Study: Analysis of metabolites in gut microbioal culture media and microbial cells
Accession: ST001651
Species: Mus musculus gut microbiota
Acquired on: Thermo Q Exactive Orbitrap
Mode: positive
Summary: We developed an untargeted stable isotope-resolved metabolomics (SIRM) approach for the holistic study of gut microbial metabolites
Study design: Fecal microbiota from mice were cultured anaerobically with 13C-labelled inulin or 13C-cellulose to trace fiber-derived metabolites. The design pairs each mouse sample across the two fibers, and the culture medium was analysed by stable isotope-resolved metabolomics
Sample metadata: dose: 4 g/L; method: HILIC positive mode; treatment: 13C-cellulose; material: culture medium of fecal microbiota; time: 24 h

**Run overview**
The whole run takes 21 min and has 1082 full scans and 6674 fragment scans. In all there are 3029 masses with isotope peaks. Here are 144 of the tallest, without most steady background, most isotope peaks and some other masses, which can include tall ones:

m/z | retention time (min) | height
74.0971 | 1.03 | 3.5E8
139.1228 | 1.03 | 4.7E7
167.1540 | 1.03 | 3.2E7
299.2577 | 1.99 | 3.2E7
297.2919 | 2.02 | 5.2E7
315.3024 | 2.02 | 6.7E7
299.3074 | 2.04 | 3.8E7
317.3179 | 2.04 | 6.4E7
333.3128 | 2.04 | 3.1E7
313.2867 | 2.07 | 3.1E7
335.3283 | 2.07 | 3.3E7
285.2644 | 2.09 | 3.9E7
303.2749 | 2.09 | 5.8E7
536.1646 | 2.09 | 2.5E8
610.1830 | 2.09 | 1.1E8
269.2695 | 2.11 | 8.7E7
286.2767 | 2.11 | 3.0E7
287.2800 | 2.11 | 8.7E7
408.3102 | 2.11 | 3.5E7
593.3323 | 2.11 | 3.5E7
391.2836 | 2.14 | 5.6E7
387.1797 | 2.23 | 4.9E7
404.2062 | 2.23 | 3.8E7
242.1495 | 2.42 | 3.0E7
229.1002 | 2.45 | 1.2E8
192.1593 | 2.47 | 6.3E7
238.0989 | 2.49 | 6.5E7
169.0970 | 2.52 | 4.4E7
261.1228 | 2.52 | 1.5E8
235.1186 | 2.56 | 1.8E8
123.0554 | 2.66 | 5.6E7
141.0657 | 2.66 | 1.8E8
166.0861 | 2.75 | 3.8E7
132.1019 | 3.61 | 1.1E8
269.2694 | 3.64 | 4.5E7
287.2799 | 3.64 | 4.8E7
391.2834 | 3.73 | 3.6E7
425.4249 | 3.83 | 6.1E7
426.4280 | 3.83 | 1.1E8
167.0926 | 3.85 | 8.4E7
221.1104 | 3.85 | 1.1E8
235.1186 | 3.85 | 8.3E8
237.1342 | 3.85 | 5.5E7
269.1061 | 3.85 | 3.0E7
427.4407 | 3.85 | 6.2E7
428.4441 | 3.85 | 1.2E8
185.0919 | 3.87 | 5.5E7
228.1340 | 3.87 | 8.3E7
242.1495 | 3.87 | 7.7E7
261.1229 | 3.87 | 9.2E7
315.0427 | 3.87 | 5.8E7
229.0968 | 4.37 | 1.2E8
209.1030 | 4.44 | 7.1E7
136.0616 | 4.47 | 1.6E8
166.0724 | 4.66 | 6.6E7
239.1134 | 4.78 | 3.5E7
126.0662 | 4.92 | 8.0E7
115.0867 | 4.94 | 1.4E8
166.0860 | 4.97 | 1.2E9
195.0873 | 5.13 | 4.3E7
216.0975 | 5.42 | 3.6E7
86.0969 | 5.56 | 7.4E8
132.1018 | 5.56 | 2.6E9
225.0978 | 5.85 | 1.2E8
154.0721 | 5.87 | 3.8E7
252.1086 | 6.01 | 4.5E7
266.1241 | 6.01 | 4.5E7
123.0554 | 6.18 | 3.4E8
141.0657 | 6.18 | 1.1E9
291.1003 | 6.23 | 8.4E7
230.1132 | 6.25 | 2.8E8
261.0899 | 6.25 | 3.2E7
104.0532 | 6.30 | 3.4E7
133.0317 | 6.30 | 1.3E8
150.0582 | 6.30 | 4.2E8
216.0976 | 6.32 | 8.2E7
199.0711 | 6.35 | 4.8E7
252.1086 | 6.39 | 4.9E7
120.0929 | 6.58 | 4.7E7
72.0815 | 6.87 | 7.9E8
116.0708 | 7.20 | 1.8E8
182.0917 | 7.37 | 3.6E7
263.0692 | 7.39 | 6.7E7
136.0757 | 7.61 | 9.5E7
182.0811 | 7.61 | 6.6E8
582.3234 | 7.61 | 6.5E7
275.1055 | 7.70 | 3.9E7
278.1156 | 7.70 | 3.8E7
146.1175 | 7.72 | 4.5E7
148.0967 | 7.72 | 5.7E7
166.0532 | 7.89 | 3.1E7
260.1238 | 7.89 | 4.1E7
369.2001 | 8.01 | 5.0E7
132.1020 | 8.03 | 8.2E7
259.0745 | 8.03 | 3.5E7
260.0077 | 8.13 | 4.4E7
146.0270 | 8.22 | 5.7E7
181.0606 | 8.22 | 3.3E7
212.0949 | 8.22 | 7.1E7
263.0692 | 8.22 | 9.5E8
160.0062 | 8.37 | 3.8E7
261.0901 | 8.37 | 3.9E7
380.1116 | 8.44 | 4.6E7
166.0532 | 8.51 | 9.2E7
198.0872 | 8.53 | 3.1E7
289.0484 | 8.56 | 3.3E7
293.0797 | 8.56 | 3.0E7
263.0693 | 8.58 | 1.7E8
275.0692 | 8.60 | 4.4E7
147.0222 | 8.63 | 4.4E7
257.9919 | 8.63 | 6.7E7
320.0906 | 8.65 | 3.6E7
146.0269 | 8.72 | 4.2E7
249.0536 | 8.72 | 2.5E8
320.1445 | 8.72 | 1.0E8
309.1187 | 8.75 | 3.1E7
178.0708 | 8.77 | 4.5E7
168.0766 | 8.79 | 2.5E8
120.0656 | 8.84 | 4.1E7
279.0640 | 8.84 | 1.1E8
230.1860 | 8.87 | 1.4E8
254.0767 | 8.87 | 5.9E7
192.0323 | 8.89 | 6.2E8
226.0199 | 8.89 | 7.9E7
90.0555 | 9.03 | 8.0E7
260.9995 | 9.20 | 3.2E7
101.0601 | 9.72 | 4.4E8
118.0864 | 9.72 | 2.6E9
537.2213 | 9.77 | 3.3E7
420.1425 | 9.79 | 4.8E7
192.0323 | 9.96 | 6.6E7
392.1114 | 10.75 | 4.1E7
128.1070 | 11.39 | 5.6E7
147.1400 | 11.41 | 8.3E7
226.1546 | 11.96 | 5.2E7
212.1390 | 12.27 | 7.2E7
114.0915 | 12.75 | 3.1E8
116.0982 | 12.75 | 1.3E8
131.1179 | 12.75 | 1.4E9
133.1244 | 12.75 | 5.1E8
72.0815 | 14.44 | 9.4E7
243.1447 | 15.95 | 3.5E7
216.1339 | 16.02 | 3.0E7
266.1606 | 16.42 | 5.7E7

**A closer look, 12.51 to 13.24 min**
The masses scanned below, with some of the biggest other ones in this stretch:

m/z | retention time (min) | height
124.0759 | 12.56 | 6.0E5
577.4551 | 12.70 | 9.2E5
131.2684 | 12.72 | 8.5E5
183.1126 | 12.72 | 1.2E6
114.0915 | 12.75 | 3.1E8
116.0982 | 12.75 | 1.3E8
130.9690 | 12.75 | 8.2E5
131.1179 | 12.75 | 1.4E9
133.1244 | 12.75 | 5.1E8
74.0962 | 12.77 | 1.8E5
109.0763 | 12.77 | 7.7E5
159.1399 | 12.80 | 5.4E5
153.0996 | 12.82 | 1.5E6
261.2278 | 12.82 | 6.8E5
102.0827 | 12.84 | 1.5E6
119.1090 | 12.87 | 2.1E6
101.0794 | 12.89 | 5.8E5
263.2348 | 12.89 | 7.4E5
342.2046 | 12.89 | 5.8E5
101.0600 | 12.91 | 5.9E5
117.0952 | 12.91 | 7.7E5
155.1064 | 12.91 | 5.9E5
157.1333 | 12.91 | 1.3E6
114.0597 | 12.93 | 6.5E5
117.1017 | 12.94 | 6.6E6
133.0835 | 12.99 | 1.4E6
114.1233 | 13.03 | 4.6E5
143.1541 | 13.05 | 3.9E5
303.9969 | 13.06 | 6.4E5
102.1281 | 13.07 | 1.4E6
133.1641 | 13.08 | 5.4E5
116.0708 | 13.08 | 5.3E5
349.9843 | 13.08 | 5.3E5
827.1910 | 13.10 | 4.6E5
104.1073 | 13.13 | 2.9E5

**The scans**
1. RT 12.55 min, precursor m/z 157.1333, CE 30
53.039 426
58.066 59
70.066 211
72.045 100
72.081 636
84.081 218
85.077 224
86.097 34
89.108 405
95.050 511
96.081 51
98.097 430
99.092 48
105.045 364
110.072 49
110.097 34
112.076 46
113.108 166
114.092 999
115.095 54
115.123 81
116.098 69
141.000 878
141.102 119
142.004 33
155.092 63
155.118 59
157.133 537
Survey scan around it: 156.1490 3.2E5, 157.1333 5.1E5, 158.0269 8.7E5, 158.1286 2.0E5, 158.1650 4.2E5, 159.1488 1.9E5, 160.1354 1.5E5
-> Ion C8H17N2O+, likely [M+H]+ of C8H16N2O; structure open. (p = 0.75).
Annotated peaks:
- 53.039 C4H5+
- 58.066 C3H8N+
- 70.066 C4H8N+
- 72.045 C3H6NO+
- 72.081 C4H10N+
- 84.081 C5H10N+
- 85.077 C4H9N2+
- 89.108 C4H13N2+
- 96.081 C6H10N+
- 98.097 C6H12N+
- 99.092 C5H11N2+
- 112.076 C6H10NO+
- 113.108 C6H13N2+
- 114.092 C6H12NO+
- 115.123 C6H15N2+
- 141.102 C7H13N2O+
- 157.133 precursor

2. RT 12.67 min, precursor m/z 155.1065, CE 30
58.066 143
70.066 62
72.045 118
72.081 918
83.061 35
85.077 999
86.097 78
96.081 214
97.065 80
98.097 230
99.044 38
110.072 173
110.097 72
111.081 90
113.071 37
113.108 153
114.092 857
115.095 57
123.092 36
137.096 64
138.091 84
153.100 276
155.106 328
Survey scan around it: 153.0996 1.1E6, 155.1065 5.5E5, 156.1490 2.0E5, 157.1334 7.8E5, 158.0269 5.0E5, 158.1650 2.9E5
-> Ion C9H15O2+, likely [M+H]+ of C9H14O2; structure open. Much of the strong signal is not assigned to this ion.

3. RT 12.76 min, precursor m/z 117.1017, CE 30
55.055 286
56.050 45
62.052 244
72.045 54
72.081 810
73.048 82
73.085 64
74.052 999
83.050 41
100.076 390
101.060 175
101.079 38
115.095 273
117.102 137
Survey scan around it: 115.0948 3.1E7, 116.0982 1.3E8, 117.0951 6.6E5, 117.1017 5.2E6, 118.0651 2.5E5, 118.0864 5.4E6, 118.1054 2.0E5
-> Ion formula probably C5H13N2O+.

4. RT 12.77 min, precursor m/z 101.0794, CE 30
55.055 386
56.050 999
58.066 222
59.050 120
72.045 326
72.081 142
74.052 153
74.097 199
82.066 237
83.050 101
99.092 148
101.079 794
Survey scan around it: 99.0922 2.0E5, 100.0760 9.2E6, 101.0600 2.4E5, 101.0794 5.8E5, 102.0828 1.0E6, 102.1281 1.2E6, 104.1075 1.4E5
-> Unassigned.

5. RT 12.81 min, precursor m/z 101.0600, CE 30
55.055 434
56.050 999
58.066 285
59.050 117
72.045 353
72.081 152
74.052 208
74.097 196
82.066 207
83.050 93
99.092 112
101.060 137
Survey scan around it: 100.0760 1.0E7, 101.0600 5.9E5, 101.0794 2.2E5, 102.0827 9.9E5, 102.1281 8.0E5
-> Ion C5H9O2+, likely [M+H]+ of C5H8O2; structure open.

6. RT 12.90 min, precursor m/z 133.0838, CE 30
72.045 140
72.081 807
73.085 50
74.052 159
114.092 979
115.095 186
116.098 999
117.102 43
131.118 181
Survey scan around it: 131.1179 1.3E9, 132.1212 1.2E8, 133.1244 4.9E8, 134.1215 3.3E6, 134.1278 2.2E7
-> By mass alone: 72.045 C3H6NO+. The spectrum may be mixed.

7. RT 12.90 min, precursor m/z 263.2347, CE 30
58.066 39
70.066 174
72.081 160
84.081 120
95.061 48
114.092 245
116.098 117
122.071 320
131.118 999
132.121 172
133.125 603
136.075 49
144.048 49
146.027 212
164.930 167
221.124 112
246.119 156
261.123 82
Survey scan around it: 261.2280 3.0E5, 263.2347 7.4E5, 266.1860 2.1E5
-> By mass alone: 72.081 C4H10N+.

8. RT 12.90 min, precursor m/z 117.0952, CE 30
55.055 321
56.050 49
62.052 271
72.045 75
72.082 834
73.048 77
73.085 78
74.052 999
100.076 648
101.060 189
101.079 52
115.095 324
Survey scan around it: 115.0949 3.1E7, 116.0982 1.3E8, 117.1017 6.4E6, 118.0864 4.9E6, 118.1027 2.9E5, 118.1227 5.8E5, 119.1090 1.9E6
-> No confident match or formula. The spectrum may be mixed.

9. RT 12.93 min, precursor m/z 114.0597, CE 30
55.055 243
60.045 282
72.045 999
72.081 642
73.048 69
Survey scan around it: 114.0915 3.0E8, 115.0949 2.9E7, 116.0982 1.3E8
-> Unknown. The spectrum may be mixed.

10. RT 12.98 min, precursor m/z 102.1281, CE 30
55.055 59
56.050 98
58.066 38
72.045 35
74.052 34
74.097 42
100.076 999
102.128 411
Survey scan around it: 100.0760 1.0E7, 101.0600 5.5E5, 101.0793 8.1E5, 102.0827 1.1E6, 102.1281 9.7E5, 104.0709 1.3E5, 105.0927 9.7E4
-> Ion formula probably C6H16N+. Much of the strong signal is not assigned to this ion. The spectrum may be mixed.

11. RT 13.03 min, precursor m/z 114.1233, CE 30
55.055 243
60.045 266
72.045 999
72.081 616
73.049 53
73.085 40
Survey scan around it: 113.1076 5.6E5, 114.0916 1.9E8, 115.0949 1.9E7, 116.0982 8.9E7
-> Not annotated. The spectrum may be mixed.

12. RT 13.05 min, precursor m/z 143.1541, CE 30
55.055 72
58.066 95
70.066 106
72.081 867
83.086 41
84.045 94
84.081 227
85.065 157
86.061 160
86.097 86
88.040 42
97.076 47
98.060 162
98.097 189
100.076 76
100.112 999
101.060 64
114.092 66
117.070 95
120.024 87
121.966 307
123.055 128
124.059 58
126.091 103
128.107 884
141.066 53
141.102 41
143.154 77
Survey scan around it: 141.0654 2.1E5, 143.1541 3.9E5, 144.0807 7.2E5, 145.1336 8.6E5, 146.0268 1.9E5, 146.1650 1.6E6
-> The ion is C8H19N2+. (p = 0.99).
Annotated peaks:
- 55.055 C4H7+
- 58.066 C3H8N+
- 70.066 C4H8N+
- 72.081 C4H10N+
- 83.086 C6H11+
- 84.081 C5H10N+
- 86.097 C5H12N+
- 98.097 C6H12N+
- 100.112 C6H14N+
- 143.154 precursor

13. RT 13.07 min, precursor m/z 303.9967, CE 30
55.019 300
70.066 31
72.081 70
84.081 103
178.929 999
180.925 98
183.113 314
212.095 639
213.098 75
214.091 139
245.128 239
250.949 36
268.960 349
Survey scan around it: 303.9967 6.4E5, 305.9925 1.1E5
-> Neutral losses: H2O + NH3 to 268.960. By mass alone: 84.081 C5H10N+, 72.081 C4H10N+, 55.019 C3H3O+.

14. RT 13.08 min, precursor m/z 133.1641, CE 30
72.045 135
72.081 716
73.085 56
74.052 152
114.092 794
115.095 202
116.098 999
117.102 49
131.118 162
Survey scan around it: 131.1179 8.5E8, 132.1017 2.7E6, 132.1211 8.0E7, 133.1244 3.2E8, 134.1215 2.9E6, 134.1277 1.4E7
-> Not annotated. The spectrum may be mixed.

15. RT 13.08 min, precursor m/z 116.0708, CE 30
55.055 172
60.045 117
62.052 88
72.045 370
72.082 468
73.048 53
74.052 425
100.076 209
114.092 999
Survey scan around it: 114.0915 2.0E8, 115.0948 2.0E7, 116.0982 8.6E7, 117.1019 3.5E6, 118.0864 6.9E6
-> Ion formula probably C5H10NO2+. The spectrum may be mixed.

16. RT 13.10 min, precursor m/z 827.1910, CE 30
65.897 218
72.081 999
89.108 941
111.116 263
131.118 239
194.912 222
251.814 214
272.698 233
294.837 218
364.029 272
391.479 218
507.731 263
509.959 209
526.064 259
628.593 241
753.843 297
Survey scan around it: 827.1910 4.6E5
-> By mass alone: 111.116 C8H15+, 89.108 C4H13N2+, 72.081 C4H10N+.

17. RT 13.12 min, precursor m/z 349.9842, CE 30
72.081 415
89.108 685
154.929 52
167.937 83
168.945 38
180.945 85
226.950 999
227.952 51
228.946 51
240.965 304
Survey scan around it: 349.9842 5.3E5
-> Likely inorganic or metal-containing ion. (p = 0.80)

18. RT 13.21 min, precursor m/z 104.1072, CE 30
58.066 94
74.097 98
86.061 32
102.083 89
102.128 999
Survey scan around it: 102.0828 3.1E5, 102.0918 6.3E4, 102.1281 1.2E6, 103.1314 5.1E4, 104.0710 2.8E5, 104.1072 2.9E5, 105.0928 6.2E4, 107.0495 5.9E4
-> Ion formula probably C5H14NO+. This ion alone may not settle the call. Much of the strong signal is not assigned to this ion.

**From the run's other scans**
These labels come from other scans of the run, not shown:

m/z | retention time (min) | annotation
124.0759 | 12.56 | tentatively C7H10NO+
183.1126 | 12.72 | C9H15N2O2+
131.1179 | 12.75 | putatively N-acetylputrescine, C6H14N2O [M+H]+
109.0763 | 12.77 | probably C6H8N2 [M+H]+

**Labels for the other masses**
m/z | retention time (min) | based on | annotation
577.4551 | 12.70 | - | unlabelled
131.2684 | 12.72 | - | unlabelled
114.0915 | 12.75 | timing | probably [M+H-NH3]+ of the molecule that gives 131.1179 (putatively N-acetylputrescine)
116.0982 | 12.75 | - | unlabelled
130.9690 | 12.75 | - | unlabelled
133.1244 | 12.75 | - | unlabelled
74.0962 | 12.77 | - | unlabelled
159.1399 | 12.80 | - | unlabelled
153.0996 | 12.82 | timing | probably [M+Na]+ of the molecule that gives 131.1179 (putatively N-acetylputrescine)
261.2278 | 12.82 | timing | probably [2M+H]+ of the molecule that gives 131.1179 (putatively N-acetylputrescine)
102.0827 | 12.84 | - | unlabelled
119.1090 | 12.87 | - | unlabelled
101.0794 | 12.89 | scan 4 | unlabelled
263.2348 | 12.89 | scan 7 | unlabelled
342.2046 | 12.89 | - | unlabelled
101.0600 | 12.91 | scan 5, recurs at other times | probably C5H8O2 [M+H]+ (perhaps background, or a peak's tail)
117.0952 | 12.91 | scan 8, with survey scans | probably an isotope peak of 116.0982
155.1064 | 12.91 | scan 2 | probably C9H14O2 [M+H]+ (the spectrum may be mixed)
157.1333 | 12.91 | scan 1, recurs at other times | probably C8H16N2O [M+H]+ (perhaps background, or a peak's tail)
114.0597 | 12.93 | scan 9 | unlabelled
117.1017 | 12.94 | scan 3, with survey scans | probably an isotope peak of 116.0982, and not the ion that its scan alone suggests
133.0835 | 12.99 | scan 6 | unlabelled
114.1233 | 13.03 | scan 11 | unlabelled
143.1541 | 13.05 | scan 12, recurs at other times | C8H19N2+ (perhaps background, or a peak's tail)
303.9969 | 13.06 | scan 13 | unlabelled
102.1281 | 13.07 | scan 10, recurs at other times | tentatively C6H16N+ (the spectrum may be mixed) (perhaps background, or a peak's tail)
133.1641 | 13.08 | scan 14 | unlabelled
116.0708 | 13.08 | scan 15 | tentatively C5H10NO2+ (the spectrum may be mixed)
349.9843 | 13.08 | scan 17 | probably an inorganic or metal-containing ion
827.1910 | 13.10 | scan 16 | unlabelled
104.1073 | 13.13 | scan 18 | tentatively C5H14NO+ (the spectrum may be mixed)

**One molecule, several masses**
- At 12.75 min, 4 masses probably come from one molecule, putatively N-acetylputrescine (C6H14N2O): 131.1179 [M+H]+, 153.0996 [M+Na]+, 261.2278 [2M+H]+ and 114.0915 [M+H-NH3]+.